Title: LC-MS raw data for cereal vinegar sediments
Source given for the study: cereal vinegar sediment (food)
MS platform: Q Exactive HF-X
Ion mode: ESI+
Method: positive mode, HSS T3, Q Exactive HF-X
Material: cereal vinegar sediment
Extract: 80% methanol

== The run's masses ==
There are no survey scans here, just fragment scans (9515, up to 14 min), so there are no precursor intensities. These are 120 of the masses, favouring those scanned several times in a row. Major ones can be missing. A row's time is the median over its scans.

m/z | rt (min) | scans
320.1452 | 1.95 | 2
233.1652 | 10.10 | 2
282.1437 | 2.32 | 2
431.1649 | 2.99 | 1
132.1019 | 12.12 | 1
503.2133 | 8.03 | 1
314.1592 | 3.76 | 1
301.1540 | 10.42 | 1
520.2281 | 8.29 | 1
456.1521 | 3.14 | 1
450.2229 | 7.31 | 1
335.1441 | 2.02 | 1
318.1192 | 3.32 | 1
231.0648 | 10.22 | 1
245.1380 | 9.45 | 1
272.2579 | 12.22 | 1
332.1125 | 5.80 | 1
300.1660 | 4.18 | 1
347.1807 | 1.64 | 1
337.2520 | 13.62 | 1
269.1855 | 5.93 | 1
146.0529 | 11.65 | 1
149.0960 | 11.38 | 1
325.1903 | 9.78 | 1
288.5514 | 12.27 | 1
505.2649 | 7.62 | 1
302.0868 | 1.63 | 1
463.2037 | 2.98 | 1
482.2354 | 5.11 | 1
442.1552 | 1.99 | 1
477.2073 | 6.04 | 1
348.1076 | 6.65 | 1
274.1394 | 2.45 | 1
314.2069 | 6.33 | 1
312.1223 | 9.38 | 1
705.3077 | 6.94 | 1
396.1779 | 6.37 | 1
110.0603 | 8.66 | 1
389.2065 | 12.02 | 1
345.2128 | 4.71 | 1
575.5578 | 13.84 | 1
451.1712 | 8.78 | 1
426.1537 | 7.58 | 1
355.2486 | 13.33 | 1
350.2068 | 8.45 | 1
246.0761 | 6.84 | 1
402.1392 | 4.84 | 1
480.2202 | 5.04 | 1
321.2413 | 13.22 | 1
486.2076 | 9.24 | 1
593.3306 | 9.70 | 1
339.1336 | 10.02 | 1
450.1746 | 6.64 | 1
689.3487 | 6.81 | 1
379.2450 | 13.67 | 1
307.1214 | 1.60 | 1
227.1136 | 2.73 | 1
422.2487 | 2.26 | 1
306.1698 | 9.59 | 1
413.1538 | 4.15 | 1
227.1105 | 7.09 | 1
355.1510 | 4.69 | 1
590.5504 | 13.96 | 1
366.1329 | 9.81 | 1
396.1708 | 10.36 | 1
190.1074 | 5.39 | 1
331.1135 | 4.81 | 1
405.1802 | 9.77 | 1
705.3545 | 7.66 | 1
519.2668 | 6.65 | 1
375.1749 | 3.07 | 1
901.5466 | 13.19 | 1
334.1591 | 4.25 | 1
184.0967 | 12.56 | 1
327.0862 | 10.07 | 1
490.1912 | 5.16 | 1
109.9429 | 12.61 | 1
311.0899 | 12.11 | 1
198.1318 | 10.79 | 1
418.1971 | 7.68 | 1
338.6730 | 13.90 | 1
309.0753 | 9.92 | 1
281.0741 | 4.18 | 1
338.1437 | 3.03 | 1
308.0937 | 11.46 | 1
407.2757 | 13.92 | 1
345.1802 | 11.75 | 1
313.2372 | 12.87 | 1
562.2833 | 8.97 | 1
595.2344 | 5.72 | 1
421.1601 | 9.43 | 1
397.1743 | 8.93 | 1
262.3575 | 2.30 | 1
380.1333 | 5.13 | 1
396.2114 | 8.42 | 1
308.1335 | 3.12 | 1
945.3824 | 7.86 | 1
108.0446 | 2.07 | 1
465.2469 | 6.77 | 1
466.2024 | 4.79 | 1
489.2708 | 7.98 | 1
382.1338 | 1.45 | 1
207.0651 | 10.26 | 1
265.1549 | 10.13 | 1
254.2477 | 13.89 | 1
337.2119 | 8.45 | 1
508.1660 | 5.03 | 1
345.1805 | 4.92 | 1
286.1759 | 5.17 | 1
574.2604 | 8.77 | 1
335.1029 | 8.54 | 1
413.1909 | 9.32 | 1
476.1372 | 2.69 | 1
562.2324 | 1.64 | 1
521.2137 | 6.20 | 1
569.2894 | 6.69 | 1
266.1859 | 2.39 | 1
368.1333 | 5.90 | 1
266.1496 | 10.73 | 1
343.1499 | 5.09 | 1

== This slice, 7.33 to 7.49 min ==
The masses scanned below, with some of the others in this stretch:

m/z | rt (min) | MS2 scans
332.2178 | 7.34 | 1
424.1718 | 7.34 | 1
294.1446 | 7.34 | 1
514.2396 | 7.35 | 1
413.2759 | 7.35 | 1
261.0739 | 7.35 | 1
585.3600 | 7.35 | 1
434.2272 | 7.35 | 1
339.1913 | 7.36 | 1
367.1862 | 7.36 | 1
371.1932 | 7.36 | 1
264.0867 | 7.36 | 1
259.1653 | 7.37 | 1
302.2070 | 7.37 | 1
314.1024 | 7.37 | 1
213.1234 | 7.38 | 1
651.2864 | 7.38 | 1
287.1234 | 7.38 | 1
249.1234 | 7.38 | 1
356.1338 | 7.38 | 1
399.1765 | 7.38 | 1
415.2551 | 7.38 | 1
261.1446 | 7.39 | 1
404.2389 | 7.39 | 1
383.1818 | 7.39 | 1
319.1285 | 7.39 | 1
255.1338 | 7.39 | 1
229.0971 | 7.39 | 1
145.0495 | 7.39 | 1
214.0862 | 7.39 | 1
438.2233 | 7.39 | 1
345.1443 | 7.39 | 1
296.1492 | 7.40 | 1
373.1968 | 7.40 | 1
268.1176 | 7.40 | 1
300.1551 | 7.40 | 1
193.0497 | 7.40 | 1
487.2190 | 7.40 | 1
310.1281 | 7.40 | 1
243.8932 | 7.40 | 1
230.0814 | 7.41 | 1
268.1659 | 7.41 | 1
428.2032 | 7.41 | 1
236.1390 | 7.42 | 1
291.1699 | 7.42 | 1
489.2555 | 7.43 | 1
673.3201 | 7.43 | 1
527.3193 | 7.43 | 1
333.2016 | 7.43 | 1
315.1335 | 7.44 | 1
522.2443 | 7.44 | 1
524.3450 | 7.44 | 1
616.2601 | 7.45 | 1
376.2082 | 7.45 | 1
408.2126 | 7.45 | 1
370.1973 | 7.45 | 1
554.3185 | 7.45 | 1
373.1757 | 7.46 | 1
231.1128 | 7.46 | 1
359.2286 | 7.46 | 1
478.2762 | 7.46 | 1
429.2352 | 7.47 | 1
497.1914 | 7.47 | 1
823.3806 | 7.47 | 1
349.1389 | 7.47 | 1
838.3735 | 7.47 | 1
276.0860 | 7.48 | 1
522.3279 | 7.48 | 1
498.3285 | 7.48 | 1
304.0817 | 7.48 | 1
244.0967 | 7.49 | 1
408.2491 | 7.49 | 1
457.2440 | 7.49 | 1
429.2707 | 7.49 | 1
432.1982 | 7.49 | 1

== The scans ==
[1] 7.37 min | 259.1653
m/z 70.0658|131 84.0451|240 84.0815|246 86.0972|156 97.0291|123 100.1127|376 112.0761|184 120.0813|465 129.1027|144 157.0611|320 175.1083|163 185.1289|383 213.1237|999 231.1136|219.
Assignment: Assigned product ions: 213.1237 C10H17N2O3+, 120.0813 C8H10N+. Composition C12H23N2O4+; not identified further. (p = 0.97)

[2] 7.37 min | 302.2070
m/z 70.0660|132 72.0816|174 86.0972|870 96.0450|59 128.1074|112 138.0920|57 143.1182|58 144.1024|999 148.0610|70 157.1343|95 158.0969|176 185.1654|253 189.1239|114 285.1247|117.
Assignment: Likely formula C14H27N3O4 ([M+H]+, ion C14H28N3O4+). (p = 1.00)

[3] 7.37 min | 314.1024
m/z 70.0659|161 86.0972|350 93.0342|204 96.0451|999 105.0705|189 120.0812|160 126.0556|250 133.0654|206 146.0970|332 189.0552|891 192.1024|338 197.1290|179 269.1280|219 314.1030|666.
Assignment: Ion formula probably C17H16NO5+. (p = 0.84)

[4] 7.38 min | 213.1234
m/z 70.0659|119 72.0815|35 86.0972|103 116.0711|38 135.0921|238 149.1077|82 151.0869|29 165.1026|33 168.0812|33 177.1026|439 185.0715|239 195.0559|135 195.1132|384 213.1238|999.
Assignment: Fragments: 195.1132 C10H15N2O2+, 177.1026 C10H13N2O+. Composition C10H17N2O3+; not identified further. (p = 1.00) Likely class: Diazines. Possibly formed in the source.

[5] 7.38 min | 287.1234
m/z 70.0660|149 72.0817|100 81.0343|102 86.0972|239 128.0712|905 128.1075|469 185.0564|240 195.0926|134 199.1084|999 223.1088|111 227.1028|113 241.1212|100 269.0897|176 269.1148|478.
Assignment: Likely formula C12H18N2O6 ([M+H]+, ion C12H19N2O6+). (p = 0.89)

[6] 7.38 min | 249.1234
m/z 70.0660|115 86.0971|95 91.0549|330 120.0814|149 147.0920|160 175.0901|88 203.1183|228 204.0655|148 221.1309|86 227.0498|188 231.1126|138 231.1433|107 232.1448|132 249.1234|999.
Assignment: Composition C13H17N2O3+; not identified further. (p = 0.91)

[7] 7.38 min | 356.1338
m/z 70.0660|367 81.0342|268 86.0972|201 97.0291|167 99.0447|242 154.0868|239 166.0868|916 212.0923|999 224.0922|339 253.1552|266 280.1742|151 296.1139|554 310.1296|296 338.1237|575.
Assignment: Composition C16H22NO8+; not identified further. (p = 0.99)

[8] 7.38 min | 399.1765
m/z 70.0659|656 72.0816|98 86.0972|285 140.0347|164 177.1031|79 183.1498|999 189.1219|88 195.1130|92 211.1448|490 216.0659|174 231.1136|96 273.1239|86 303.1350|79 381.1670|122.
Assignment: Mass differences fit H2O to 381.1670. Low-mass fragments fit 140.0347 C6H6NO3+, 86.0972 C5H12N+, 72.0816 C4H10N+, 70.0659 C4H8N+. Commonly read as 86.0972 (leucine or isoleucine immonium), 70.0659 (proline immonium), though other structures fit. Candidate ion formulas, none certain: C18H27N2O8+, score 0.59. The first would be C18H26N2O8 as [M+H]+. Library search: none.

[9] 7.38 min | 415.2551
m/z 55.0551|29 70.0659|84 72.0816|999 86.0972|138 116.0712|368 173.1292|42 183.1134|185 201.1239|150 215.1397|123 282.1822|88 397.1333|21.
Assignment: Assigned product ions: 183.1134 C9H15N2O2+, 116.0712 C5H10NO2+, 72.0816 C4H10N+. Likely formula C19H34N4O6 ([M+H]+, ion C19H35N4O6+). (p = 0.99). Likely class: Polypeptides.
Ranked candidates for C19H34N4O6 [M+H]+: CCC(C)C(N)C(=O)NC(CO)C(=O)NC(C(=O)N1CCCC1C(=O)O)C(C)C (in silico), p=0.16; other, p=0.84

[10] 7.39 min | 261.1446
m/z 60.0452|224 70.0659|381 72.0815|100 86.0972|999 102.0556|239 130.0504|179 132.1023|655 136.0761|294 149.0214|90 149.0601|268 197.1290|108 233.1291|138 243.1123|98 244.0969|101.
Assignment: Likely formula C11H20N2O5 ([M+H]+, ion C11H21N2O5+). (p = 0.97) Likely class: Carboxylic acids and derivatives.

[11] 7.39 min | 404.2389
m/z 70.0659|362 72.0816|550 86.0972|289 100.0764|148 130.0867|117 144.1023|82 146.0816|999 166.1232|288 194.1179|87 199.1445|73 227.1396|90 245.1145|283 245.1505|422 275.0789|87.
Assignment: Assigned ions: 245.1505 C11H21N2O4+, 146.0816 C6H12NO3+, 72.0816 C4H10N+. Likely formula C18H33N3O7 ([M+H]+, ion C18H34N3O7+). (p = 0.82)

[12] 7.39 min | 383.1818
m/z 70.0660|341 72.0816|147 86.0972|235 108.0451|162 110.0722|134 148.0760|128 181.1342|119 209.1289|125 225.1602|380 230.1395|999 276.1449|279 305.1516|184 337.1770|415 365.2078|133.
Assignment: Mass differences fit CH2O2 to 337.1770. Low-mass fragments fit 108.0451 C6H6NO+, 86.0972 C5H12N+, 72.0816 C4H10N+, 70.0660 C4H8N+. Commonly read as 86.0972 (leucine or isoleucine immonium), 70.0660 (proline immonium), though other structures fit. Candidate ion formulas, none certain: C18H27N2O7+, score 0.63. The first would be C18H26N2O7 as [M+H]+. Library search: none.

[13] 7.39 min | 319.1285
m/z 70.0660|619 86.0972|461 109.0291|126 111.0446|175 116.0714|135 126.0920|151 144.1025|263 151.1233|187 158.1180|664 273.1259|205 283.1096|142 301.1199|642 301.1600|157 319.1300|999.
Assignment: Mass differences fit H2O to 301.1199, 2 H2O to 283.1096. Composition C16H19N2O5+; not identified further. Possibly formed in the source. (p = 0.98)

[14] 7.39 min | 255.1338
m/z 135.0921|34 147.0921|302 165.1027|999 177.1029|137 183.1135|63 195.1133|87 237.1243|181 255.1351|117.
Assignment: Peaks explained: 237.1243 C12H17N2O3+, 165.1027 C9H13N2O+, 147.0921 C9H11N2+. Composition C12H19N2O4+; not identified further. (p = 1.00)

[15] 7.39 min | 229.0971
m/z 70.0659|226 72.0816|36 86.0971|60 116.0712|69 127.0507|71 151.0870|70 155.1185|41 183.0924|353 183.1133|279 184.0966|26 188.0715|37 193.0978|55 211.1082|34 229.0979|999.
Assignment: Mass differences fit CH2O2 to 183.0924. Fragments: 183.0924 C12H11N2+, 70.0659 C4H8N+. Likely formula C13H12N2O2 ([M+H]+, ion C13H13N2O2+). (p = 0.80)

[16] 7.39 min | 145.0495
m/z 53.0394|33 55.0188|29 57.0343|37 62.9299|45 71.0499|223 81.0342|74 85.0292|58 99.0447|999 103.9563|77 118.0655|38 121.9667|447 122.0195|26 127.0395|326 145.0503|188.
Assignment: Composition C6H9O4+; not identified further. (p = 1.00)

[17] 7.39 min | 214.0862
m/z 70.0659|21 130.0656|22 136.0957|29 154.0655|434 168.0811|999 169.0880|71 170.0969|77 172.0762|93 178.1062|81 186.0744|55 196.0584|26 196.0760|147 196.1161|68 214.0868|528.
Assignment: Composition C13H12NO2+; not identified further. (p = 1.00)

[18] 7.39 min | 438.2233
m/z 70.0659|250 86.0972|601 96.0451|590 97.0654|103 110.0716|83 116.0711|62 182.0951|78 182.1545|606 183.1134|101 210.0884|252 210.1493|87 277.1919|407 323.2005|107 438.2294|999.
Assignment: Ion formula probably C24H33NNaO5+. The call may need more than this one scan. (p = 0.58)

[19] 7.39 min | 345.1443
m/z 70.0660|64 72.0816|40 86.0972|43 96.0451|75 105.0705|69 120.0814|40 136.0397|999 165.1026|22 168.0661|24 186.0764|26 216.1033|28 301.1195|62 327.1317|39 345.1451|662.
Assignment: Assigned product ions: 301.1195 C16H17N2O4+, 136.0397 C7H6NO2+, 105.0705 C8H9+, 96.0451 C5H6NO+, 86.0972 C5H12N+, 70.0660 C4H8N+. Likely formula C18H20N2O5 ([M+H]+, ion C18H21N2O5+). (p = 0.76)

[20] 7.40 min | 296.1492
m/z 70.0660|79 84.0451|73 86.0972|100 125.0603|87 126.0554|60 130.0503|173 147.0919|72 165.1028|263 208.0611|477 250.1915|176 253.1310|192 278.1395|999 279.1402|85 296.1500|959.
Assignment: Mass differences fit H2O to 278.1395. Peaks explained: 278.1395 C15H20NO4+, 208.0611 C10H10NO4+, 130.0503 C5H8NO3+, 125.0603 C7H9O2+, 86.0972 C5H12N+, 70.0660 C4H8N+. Likely formula C15H21NO5 ([M+H]+, ion C15H22NO5+). (p = 0.84)

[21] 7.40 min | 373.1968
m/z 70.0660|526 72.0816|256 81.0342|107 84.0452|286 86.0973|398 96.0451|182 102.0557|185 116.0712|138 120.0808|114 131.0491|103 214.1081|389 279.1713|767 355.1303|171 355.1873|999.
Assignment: Likely formula C17H28N2O7 ([M+H]+, ion C17H29N2O7+). (p = 0.81)

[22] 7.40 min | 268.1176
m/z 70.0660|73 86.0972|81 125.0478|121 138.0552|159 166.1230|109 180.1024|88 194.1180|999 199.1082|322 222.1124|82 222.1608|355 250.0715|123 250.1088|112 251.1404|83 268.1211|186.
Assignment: Likely formula C13H17NO5 ([M+H]+, ion C13H18NO5+). (p = 0.94) Likely class: Carboxylic acids and derivatives.

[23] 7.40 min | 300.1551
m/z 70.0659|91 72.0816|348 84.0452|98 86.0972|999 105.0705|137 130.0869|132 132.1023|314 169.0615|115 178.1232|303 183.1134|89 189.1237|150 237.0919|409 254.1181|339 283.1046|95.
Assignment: Assigned ions: 86.0972 C5H12N+, 72.0816 C4H10N+. Ion formula probably C13H22N3O5+. (p = 0.72)

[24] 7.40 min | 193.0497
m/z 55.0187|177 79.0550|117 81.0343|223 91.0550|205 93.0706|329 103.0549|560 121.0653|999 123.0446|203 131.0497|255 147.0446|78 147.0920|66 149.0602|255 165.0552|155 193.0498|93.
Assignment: Assigned ions: 121.0653 C8H9O+, 103.0549 C8H7+. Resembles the [M+H-H2O]+ spectrum of Genipin (COC(=O)C1=COC(O)C2C(CO)=CCC12, m/z 209.0808); the precursor differs by -CH4. 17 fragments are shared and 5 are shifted. Ion formula C10H9O4+. The formula is firmer than the structure.

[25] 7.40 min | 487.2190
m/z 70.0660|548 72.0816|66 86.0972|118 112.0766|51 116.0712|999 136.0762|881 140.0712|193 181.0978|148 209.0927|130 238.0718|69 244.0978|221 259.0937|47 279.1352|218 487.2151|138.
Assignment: Likely formula C24H30N4O7 ([M+H]+, ion C24H31N4O7+). (p = 0.84)

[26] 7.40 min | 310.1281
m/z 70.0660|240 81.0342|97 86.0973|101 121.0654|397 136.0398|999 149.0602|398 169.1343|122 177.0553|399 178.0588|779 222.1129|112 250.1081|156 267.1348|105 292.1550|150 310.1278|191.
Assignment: Mass differences fit C2H4O2 to 250.1081. Likely formula C15H19NO6 ([M+H]+, ion C15H20NO6+). (p = 0.85)

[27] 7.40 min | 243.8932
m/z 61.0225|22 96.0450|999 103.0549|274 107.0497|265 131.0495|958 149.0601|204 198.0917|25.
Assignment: Formula: undetermined. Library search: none.

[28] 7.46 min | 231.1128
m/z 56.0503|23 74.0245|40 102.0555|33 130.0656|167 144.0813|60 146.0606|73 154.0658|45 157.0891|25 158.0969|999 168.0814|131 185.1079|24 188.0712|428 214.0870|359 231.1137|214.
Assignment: Assigned ions: 214.0870 C13H12NO2+, 188.0712 C11H10NO2+, 158.0969 C11H12N+, 130.0656 C9H8N+. [M+H]+ of Tetrahydroharman-3-carboxylic acid (C13H14N2O2); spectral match. CC1NC(C(=O)O)Cc2c1[nH]c1ccccc21. Belongs to Alkaloids and derivatives / Harmala alkaloids.

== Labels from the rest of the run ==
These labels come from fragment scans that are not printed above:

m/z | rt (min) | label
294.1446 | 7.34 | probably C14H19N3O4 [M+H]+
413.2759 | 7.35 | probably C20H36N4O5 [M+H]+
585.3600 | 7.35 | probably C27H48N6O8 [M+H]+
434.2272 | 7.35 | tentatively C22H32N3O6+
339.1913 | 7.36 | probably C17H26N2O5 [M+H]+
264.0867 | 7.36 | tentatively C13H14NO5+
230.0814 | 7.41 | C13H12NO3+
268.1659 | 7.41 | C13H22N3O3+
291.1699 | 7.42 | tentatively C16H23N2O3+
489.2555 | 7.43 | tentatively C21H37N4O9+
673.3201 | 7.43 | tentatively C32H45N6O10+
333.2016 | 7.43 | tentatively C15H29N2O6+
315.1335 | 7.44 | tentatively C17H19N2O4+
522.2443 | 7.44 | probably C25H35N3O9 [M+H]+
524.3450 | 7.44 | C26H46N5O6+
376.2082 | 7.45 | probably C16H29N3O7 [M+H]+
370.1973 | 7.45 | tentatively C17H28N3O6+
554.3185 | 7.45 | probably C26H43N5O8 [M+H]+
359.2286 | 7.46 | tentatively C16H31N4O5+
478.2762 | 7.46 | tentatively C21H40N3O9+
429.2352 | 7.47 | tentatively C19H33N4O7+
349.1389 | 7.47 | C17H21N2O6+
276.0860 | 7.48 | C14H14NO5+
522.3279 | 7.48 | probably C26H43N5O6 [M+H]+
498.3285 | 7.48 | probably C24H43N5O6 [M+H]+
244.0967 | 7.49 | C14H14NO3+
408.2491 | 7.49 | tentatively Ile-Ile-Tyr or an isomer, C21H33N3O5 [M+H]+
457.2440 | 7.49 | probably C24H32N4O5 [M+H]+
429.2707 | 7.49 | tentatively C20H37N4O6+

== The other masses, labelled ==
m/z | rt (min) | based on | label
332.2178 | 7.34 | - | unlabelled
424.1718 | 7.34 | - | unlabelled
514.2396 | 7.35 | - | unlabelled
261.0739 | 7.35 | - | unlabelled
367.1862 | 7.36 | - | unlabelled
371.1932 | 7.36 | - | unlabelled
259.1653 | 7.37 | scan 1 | C12H23N2O4+
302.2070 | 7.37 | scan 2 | probably C14H27N3O4 [M+H]+
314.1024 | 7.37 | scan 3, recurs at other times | tentatively C17H16NO5+ (perhaps background, or a peak's tail)
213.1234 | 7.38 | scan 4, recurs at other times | C10H17N2O3+ (perhaps background, or a peak's tail)
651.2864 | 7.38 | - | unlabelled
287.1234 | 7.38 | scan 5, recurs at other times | probably C12H18N2O6 [M+H]+ (perhaps background, or a peak's tail)
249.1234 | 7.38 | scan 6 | C13H17N2O3+
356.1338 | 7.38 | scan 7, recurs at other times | C16H22NO8+ (perhaps background, or a peak's tail)
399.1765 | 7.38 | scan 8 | unlabelled
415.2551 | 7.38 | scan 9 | probably C19H34N4O6 [M+H]+
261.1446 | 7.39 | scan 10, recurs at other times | probably C11H20N2O5 [M+H]+ (perhaps background, or a peak's tail)
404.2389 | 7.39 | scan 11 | probably C18H33N3O7 [M+H]+
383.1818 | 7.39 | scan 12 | unlabelled
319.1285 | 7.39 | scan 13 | C16H19N2O5+
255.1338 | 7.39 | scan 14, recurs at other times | C12H19N2O4+ (perhaps background, or a peak's tail)
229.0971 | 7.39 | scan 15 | probably C13H12N2O2 [M+H]+
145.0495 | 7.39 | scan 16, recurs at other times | C6H9O4+ (perhaps background, or a peak's tail)
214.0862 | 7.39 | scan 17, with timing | probably [M+H-NH3]+ of the molecule that gives 231.1128 (putatively Tetrahydroharman-3-carboxylic acid)
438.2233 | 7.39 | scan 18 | tentatively C24H33NNaO5+
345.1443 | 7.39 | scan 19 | probably C18H20N2O5 [M+H]+
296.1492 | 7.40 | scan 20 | probably C15H21NO5 [M+H]+
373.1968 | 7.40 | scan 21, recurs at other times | probably C17H28N2O7 [M+H]+ (perhaps background, or a peak's tail)
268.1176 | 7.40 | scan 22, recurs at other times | probably C13H17NO5 [M+H]+ (perhaps background, or a peak's tail)
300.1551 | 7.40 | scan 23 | tentatively C13H22N3O5+
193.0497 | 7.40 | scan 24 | C10H9O4+
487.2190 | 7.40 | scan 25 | probably C24H30N4O7 [M+H]+
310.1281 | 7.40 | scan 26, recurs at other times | probably C15H19NO6 [M+H]+ (perhaps background, or a peak's tail)
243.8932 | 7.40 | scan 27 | unlabelled
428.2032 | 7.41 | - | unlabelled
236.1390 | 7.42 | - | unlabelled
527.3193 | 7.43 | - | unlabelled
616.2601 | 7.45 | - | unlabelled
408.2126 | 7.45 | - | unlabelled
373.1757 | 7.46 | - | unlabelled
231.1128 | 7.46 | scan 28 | putatively Tetrahydroharman-3-carboxylic acid, C13H14N2O2 [M+H]+
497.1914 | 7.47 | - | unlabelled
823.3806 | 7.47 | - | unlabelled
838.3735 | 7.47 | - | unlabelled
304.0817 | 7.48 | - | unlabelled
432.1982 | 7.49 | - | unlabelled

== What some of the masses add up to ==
- At 7.46 min, 2 masses probably come from one molecule, putatively Tetrahydroharman-3-carboxylic acid (C13H14N2O2): 231.1128 [M+H]+ and 214.0862 [M+H-NH3]+.